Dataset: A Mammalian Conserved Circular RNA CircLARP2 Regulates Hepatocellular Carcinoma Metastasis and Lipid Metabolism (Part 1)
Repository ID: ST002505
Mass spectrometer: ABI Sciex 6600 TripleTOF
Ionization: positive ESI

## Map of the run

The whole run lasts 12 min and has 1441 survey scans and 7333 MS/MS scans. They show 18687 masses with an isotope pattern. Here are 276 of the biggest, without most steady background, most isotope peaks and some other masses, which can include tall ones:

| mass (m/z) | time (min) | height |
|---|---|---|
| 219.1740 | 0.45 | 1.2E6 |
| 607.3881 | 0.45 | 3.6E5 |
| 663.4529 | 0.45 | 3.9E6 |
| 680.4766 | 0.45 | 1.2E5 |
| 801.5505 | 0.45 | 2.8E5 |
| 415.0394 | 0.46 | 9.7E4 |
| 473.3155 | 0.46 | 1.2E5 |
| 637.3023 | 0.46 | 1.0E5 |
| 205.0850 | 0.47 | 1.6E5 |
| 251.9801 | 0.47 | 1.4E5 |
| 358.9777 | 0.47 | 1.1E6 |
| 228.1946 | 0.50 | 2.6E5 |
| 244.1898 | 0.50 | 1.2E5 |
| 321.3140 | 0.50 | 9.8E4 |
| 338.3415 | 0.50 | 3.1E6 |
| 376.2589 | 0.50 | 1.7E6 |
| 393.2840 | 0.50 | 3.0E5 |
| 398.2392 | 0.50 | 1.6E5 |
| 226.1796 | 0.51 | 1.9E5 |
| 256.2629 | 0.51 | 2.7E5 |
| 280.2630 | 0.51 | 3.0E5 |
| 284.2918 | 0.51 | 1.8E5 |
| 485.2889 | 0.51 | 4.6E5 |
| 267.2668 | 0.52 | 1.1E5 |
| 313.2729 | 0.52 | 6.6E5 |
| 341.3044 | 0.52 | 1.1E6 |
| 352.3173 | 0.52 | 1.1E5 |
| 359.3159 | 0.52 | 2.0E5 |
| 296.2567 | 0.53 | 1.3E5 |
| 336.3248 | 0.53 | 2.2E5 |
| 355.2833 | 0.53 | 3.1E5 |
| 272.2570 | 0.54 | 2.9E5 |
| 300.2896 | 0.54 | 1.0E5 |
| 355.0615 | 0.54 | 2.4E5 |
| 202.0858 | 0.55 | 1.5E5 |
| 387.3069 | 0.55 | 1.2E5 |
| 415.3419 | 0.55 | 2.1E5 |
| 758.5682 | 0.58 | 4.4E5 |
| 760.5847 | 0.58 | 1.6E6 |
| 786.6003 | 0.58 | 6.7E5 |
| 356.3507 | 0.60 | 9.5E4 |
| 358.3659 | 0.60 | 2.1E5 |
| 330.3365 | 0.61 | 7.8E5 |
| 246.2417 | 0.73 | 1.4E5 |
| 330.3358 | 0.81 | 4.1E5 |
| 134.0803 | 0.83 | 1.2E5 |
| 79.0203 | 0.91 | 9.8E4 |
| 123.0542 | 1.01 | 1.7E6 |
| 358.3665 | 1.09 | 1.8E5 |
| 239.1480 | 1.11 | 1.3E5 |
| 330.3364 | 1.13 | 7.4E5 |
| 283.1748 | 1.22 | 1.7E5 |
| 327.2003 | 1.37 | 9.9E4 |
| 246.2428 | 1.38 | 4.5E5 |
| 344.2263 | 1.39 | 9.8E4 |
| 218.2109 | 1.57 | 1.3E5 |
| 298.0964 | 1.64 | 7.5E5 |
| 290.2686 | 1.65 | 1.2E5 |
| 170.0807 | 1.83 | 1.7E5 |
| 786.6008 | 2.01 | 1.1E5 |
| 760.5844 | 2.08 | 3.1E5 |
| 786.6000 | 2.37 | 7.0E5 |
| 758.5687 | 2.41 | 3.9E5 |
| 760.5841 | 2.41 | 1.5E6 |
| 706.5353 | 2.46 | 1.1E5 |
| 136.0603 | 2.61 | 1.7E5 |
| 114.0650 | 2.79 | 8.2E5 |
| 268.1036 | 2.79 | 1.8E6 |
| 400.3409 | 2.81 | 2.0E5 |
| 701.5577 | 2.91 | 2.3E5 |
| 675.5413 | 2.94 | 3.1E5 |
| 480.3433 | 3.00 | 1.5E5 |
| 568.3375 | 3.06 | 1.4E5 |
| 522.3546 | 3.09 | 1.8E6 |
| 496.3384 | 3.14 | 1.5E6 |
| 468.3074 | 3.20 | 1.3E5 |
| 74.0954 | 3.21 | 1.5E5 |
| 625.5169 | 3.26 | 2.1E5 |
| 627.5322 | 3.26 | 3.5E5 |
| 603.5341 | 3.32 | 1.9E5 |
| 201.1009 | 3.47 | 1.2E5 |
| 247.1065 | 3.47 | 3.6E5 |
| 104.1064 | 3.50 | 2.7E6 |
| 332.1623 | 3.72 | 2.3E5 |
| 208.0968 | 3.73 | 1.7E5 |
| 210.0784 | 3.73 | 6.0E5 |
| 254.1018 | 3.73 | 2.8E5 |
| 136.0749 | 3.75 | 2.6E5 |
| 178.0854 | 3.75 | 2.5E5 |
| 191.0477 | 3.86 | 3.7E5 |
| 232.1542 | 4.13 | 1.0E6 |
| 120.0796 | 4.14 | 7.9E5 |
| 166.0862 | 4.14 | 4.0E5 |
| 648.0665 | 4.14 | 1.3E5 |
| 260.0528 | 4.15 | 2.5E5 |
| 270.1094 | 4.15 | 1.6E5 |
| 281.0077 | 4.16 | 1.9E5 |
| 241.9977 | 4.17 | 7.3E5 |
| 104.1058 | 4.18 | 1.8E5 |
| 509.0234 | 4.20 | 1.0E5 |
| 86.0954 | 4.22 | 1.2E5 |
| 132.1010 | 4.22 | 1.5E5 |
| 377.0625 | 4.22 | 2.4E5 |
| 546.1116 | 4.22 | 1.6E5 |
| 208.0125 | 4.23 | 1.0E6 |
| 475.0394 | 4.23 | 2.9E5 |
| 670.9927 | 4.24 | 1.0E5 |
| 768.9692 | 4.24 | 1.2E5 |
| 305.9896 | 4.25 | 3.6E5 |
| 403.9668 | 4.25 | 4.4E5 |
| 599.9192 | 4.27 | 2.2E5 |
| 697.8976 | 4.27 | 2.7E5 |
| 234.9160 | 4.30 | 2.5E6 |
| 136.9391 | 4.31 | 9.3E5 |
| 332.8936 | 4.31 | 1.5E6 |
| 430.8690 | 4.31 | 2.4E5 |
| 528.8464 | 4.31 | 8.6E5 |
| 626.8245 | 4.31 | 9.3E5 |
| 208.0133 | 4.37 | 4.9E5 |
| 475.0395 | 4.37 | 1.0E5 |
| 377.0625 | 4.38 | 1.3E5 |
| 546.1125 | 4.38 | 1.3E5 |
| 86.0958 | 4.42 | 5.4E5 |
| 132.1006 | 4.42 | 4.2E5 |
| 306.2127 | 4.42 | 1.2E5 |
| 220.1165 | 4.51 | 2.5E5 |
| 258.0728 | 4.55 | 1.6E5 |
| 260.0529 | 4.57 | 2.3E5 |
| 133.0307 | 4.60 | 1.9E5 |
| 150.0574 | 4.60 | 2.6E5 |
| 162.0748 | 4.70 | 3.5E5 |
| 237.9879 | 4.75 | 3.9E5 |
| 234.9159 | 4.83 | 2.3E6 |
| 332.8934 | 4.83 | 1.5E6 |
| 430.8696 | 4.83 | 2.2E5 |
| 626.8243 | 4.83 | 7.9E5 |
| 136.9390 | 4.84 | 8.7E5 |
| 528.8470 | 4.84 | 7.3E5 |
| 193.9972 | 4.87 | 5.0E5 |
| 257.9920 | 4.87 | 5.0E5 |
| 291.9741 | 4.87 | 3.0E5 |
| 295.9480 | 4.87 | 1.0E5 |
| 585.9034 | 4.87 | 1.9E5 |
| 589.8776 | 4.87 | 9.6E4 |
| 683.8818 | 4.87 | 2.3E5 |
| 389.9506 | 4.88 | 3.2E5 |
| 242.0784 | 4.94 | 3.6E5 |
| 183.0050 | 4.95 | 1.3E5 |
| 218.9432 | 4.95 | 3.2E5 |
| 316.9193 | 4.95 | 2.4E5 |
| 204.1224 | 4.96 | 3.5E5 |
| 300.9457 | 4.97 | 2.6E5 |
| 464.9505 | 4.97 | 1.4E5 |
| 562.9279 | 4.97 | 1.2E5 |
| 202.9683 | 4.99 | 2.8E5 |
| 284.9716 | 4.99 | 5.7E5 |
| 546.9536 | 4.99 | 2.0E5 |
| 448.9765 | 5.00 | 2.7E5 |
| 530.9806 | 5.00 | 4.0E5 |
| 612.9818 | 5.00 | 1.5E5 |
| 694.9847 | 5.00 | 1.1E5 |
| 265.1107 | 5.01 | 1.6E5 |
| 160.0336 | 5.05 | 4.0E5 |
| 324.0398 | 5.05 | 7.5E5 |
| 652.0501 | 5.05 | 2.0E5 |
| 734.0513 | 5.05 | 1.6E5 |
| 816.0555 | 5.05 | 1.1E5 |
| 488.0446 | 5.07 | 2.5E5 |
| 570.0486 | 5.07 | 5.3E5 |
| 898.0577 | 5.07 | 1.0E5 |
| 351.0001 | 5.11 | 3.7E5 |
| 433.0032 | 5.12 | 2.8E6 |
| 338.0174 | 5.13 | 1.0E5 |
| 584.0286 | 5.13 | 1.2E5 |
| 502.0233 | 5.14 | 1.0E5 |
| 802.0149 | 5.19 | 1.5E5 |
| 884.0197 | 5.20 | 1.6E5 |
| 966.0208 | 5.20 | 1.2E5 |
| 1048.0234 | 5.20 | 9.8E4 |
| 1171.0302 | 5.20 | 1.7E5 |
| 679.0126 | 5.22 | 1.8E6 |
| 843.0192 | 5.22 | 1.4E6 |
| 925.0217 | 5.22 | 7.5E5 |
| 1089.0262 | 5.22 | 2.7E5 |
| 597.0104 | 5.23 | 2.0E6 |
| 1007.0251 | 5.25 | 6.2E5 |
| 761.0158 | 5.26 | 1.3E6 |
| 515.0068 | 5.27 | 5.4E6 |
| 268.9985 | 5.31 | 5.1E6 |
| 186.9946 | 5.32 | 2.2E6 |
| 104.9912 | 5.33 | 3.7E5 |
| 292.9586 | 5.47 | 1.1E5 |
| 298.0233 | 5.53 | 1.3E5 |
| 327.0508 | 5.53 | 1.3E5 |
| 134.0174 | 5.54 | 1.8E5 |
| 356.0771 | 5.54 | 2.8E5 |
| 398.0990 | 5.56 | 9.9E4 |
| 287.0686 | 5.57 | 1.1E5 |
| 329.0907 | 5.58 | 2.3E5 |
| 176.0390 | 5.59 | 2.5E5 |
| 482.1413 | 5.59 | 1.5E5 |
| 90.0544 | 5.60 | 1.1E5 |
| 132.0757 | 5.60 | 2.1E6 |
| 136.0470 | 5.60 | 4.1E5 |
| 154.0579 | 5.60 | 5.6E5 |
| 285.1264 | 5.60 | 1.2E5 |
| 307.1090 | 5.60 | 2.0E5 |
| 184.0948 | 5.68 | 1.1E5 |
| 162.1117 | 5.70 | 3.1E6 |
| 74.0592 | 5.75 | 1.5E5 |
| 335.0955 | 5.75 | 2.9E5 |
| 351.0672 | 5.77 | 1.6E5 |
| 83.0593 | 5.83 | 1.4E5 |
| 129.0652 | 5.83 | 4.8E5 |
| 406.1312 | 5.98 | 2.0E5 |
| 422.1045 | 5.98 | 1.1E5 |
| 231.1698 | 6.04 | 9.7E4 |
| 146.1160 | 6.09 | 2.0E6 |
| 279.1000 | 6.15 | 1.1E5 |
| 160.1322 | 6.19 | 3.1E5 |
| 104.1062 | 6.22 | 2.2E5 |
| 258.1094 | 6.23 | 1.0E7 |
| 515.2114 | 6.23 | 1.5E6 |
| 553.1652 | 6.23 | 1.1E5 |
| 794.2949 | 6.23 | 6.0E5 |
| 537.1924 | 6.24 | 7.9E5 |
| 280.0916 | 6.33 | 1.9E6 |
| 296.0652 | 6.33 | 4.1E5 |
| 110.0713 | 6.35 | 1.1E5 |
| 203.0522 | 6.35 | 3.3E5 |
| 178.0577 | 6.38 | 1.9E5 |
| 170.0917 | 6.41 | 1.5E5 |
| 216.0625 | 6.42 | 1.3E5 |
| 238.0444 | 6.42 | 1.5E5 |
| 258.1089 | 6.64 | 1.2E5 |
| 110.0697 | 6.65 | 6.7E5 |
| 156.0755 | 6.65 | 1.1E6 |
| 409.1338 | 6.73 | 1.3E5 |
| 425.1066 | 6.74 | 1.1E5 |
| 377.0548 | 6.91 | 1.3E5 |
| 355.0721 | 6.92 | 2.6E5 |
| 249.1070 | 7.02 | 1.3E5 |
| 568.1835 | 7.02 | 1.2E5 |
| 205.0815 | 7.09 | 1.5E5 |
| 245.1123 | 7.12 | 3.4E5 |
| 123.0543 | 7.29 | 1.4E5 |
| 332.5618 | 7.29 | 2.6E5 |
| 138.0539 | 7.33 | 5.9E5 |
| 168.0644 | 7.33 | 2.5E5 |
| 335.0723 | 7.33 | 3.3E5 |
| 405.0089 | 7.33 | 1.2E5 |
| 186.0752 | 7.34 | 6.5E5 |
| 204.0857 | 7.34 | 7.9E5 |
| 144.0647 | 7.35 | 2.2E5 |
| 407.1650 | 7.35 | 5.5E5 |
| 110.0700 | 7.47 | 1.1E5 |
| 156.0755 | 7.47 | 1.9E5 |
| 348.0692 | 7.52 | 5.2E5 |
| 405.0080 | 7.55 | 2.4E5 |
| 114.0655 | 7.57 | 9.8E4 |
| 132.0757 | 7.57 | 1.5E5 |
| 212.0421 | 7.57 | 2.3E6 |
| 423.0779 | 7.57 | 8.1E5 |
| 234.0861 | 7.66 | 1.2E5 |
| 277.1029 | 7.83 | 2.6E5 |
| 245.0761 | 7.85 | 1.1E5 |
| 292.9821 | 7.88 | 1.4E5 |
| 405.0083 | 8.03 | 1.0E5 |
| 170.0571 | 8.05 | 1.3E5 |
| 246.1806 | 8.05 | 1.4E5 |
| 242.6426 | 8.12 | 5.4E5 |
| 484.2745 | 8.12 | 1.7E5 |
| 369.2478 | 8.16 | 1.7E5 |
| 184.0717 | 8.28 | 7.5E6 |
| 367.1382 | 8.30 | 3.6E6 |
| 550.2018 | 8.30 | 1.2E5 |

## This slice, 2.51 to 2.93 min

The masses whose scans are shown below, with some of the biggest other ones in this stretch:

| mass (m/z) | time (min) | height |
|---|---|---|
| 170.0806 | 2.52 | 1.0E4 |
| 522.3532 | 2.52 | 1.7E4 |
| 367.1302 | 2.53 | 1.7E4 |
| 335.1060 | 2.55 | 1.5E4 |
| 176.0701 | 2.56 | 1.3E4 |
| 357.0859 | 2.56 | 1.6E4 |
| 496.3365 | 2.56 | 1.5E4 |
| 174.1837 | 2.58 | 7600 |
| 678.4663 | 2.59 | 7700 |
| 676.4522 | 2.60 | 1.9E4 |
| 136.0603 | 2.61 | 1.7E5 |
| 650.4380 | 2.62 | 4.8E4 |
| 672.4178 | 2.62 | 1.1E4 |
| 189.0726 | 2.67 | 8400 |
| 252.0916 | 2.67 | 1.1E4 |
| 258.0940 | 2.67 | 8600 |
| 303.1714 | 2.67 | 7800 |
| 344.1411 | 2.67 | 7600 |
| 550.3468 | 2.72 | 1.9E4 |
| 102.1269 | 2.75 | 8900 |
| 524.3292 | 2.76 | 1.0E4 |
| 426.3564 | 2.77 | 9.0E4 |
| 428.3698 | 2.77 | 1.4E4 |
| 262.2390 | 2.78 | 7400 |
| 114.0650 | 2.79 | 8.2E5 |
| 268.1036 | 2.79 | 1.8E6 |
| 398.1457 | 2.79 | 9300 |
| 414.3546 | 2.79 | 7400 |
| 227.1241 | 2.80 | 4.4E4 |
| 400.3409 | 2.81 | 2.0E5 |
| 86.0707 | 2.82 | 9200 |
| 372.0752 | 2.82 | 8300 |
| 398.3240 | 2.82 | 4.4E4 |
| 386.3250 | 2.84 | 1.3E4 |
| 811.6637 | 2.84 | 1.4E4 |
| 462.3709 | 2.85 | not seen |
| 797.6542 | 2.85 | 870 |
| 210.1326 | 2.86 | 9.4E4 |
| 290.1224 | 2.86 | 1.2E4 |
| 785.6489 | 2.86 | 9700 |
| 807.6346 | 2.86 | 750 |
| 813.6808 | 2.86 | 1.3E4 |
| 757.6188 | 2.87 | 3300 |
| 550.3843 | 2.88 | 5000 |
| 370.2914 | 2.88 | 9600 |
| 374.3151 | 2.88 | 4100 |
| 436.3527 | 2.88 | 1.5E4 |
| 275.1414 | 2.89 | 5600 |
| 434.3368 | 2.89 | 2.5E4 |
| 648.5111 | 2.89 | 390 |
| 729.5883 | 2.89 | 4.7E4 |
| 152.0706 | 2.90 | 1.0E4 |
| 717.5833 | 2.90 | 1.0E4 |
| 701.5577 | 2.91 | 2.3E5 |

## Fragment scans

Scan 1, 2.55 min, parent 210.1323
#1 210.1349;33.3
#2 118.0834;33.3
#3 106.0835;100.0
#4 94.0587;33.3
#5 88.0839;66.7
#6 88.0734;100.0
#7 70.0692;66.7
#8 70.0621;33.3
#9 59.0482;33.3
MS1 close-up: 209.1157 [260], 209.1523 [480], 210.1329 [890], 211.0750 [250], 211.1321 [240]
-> Ion formula probably C8H20NO5+. Much of the strong signal is not assigned to this ion.

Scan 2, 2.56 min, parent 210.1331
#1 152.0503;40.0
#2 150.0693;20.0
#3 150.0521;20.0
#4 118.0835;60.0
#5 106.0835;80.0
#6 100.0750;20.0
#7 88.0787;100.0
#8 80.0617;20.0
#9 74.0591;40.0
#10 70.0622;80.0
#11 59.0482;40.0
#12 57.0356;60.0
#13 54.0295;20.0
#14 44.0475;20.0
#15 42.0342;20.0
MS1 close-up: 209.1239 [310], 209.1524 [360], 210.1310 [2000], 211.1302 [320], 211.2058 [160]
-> Ion formula probably C8H20NO5+. This spectrum alone may not be enough to confirm it. Much of the strong signal is not assigned to this ion.

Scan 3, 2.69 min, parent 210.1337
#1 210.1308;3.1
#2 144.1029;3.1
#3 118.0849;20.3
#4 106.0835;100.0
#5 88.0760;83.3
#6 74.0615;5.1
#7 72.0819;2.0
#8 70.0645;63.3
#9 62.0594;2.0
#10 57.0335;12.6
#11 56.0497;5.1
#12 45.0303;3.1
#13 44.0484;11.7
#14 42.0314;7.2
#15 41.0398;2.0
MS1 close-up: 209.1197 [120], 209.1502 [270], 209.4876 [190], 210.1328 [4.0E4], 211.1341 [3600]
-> The ion is C8H20NO5+. Estimated probability 1.00. Likely class: Organonitrogen compounds.
Fragment ions:
  118.0849 C5H12NO2+ (loss of C3H8O3)
  88.0760 C4H10NO+ (loss of C4H10O4)
  70.0645 C4H8N+
  57.0335 C3H5O+
  56.0497 C3H6N+
  44.0484 C2H6N+ (loss of C6H14O5)

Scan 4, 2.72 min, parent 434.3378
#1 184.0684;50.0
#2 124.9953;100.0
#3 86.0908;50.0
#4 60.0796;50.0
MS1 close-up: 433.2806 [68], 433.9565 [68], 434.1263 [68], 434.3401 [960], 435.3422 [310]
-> Ion C23H49NO4P+, likely [M+H]+ of C23H48NO4P; structure open.

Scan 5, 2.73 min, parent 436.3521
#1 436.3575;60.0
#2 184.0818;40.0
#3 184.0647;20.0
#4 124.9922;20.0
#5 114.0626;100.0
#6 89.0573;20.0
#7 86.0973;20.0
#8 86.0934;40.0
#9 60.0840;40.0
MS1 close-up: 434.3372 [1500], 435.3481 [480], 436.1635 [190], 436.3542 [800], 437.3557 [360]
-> Ion formula probably C23H51NO4P+. This scan alone may not settle the call. Much of the strong signal is not assigned to this ion.

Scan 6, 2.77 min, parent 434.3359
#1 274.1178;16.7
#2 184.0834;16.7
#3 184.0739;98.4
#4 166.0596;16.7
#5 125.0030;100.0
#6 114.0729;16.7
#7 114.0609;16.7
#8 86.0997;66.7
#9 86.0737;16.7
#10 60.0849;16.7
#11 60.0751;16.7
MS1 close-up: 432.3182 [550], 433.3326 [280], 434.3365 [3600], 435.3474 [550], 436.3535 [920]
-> The ion is C23H49NO4P+. This scan alone may not settle the call.

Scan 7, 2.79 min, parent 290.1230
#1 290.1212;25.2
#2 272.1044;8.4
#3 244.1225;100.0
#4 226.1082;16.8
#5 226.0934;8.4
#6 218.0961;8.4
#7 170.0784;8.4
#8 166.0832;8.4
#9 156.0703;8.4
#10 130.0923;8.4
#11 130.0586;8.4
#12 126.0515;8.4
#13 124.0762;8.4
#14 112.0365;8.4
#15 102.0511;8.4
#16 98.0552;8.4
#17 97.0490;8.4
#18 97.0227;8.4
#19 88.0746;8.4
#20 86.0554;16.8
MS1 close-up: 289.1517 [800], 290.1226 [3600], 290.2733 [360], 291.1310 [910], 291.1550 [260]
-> Neutral losses: CH2O2 + H2O to 226.1082. Low-mass fragments fit 88.0746 C4H10NO+.

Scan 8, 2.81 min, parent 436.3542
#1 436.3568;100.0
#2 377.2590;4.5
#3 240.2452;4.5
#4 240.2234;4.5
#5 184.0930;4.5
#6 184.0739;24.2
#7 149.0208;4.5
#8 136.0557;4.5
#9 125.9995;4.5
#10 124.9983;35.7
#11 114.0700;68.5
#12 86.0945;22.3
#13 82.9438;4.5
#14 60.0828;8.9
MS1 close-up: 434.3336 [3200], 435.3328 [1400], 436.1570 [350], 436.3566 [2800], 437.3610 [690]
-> Ion formula probably C23H51NO4P+. This scan alone may not settle the call.

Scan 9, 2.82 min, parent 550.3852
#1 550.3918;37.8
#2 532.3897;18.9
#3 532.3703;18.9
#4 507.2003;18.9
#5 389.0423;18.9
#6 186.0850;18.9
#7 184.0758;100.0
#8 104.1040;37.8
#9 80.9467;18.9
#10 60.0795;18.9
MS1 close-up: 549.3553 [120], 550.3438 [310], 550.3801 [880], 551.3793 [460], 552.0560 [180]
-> The ion is C28H57NO7P+. This scan alone may not settle the call.

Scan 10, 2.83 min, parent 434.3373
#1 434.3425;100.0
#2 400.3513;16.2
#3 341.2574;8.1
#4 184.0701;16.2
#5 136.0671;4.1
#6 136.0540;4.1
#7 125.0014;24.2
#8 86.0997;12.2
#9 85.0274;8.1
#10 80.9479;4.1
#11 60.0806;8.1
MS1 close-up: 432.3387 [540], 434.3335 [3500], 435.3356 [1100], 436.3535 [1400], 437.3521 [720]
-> The ion is C23H49NO4P+. This scan alone may not settle the call.

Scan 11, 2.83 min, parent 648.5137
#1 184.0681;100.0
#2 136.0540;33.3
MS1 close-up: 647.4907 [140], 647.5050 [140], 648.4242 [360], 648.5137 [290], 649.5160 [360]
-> Ion formula probably C35H72N2O6P+. The selected precursor is its M+1 isotope peak. The spectrum may be mixed.

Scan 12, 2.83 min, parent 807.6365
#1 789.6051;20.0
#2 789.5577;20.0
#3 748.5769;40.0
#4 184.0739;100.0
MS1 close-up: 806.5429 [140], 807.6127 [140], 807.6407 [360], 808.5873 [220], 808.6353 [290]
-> Ion formula probably C47H88N2O6P+. Estimated probability 0.64.

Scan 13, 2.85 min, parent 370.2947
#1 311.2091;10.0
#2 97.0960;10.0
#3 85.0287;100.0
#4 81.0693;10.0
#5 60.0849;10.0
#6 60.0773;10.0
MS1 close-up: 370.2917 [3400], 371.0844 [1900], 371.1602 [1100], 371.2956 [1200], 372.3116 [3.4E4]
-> Ion C21H40NO4+, likely [M]+ of C21H40NO4; structure open. Estimated probability 0.85. Likely class: Fatty Acyls.
Fragment ions:
  85.0287 C4H5O2+
  81.0693 C6H9+

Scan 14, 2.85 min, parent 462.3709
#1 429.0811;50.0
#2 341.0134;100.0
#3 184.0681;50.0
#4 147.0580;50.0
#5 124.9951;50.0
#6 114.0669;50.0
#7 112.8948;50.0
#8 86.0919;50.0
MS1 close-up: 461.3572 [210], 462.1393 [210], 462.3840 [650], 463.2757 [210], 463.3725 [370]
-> Ion formula probably C25H53NO4P+.

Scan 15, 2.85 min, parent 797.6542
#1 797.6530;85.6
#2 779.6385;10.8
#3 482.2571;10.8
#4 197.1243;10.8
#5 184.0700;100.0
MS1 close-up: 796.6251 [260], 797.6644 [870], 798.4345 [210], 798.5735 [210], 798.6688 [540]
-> Ion formula probably C46H90N2O6P+.

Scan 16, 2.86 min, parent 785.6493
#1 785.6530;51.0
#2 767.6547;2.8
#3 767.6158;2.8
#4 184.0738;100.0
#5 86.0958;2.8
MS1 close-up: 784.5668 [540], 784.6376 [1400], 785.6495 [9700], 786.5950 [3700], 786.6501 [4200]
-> Fragments are those of a sphingomyelin. Mass fits SM 40:2;O2, C45H89N2O6P, as [M+H]+.
Fragment ions:
  785.6530 precursor
  184.0738 C5H15NO4P+

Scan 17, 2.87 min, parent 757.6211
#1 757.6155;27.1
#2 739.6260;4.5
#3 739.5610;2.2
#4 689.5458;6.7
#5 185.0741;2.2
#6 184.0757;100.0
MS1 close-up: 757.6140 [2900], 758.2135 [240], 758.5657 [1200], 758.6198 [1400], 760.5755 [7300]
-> Ion C43H86N2O6P+, likely [M+H]+ of C43H85N2O6P; structure open. Estimated probability 0.89.
Fragment ions:
  757.6155 precursor
  184.0757 C12H10NO+

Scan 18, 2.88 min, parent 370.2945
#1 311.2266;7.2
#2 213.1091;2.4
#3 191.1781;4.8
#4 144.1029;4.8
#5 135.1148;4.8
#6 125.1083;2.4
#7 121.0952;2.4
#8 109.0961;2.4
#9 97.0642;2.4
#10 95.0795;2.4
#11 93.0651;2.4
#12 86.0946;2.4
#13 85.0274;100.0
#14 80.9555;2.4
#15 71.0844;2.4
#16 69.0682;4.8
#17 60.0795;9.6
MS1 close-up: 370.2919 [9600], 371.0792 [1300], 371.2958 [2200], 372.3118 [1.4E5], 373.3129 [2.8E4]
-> Ion C21H40NO4+, likely [M]+ of C21H40NO4; structure open. Estimated probability 0.87. Likely class: Fatty Acyls.
Fragment ions:
  191.1781 C14H23+ (loss of C7H17NO4)
  144.1029 C7H14NO2+
  85.0274 C4H5O2+
  60.0795 C3H10N+

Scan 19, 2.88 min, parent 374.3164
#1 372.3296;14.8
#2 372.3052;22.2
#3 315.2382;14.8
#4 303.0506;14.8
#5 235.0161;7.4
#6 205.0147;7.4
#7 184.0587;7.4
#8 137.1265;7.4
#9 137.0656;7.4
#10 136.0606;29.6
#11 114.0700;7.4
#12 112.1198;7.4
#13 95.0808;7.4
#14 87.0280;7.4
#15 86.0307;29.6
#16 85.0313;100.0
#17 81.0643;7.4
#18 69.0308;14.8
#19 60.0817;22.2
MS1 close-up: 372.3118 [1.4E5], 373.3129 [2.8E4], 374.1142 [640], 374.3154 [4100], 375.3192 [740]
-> Ion formula probably C21H42NO4+. The selected precursor is its M+2 isotope peak.

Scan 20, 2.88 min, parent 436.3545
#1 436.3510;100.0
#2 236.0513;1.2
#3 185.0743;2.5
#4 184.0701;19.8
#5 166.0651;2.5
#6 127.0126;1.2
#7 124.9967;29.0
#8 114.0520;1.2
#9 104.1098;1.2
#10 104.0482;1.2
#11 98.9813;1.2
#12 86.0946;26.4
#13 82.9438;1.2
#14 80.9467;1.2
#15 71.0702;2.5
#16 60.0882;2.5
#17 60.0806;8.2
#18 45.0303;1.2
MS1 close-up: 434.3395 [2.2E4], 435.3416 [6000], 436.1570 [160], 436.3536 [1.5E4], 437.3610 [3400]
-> Ion formula probably C23H51NO4P+. This scan alone may not settle the call.

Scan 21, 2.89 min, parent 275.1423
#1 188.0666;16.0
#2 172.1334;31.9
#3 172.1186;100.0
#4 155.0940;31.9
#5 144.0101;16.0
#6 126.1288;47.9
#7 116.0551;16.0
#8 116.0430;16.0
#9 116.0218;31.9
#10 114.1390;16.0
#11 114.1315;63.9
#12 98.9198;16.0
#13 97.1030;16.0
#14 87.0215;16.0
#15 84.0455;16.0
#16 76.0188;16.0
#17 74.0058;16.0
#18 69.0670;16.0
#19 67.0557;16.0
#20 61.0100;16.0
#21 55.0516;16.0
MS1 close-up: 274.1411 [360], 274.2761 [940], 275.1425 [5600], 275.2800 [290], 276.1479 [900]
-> Low-mass fragments fit 126.1288 C8H16N+, 84.0455 C4H6NO+.

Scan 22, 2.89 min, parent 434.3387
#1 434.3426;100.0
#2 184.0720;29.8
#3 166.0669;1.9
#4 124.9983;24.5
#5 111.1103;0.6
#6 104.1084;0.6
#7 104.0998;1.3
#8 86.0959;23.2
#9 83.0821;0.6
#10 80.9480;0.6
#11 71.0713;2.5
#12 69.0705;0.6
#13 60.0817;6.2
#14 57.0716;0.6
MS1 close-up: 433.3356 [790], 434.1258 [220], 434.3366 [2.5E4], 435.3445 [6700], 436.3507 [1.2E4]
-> Ion C23H49NO4P+, likely [M+H]+ of C23H48NO4P; structure open. Estimated probability 0.82. Likely class: Organonitrogen compounds.
Fragment ions:
  434.3426 precursor
  184.0720 C5H15NO4P+
  124.9983 C2H6O4P+
  86.0959 C5H12N+
  60.0817 C3H10N+

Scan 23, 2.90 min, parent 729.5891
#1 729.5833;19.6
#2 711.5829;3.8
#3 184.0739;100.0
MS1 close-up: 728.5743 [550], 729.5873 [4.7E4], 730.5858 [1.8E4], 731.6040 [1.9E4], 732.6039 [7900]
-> Probably SM 36:2;O2, C41H81N2O6P, as [M+H]+. This scan alone may not settle the call. Estimated probability 0.83.

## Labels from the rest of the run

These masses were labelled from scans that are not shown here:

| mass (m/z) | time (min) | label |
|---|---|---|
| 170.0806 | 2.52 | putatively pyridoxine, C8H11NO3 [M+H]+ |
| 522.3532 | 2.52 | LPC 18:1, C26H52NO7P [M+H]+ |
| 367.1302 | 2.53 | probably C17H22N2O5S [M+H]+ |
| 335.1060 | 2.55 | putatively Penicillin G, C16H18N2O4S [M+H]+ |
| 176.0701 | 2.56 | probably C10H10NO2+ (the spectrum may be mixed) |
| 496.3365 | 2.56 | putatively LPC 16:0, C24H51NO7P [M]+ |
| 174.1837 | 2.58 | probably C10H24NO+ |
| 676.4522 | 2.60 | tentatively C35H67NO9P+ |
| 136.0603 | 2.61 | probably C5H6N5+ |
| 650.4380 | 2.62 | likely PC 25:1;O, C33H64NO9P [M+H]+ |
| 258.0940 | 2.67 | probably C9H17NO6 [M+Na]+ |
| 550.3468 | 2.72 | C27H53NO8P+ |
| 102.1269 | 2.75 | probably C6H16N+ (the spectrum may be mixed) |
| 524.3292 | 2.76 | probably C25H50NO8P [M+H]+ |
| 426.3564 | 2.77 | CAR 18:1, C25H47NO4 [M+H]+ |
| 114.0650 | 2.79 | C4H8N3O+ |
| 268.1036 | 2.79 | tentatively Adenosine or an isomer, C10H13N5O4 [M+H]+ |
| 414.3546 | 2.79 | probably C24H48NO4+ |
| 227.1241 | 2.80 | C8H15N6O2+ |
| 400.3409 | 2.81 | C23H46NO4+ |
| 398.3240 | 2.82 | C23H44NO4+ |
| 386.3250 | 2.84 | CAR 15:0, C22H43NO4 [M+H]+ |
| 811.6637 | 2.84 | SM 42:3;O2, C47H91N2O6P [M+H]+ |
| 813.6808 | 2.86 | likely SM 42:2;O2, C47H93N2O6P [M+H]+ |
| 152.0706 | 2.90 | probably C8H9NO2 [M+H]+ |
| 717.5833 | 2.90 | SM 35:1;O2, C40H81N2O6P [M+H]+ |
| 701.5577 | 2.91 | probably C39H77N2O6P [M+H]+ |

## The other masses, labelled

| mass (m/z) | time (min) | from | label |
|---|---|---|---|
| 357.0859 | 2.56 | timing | probably [M+Na]+ of the molecule that gives 335.1060 (putatively Penicillin G) |
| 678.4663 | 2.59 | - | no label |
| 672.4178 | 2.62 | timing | probably [M+Na]+ of the molecule that gives 650.4380 (likely PC 25:1;O) |
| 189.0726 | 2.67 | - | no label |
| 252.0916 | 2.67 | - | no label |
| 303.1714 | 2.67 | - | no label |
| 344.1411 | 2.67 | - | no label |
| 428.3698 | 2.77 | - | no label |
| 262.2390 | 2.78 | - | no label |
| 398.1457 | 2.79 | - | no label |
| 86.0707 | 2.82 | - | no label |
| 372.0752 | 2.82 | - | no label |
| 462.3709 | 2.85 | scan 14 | tentatively C25H53NO4P+ (not in the survey scan, so doubtful) |
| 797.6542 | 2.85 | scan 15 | tentatively C46H90N2O6P+ |
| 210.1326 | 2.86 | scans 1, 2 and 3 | tentatively C8H20NO5+ (the spectrum may be mixed) |
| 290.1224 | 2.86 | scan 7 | no label |
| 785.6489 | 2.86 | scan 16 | SM 40:2;O2, C45H89N2O6P [M+H]+ |
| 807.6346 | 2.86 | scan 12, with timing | tentatively C47H88N2O6P+, though it may just be [M+Na]+ of the molecule that gives 785.6489 (SM 40:2;O2) |
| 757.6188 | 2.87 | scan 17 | probably C43H85N2O6P [M+H]+ |
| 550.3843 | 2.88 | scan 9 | probably C28H57NO7P+ |
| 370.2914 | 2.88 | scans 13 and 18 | probably C21H40NO4 [M]+ |
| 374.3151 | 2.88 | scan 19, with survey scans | probably an isotope peak of 372.3099 |
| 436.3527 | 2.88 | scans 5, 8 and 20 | tentatively C23H51NO4P+ (the spectrum may be mixed) |
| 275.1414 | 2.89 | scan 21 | no label |
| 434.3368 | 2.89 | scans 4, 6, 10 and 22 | probably C23H48NO4P [M+H]+ |
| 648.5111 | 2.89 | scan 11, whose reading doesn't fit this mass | no label |
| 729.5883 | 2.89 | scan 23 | likely SM 36:2;O2, C41H81N2O6P [M+H]+ |

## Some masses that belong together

- At 2.55 min, 2 masses probably come from one molecule, putatively Penicillin G (C16H18N2O4S): 335.1060 [M+H]+ and 357.0859 [M+Na]+.
- At 2.62 min, 2 masses probably come from one molecule, likely PC 25:1;O (C33H64NO9P): 650.4380 [M+H]+ and 672.4178 [M+Na]+.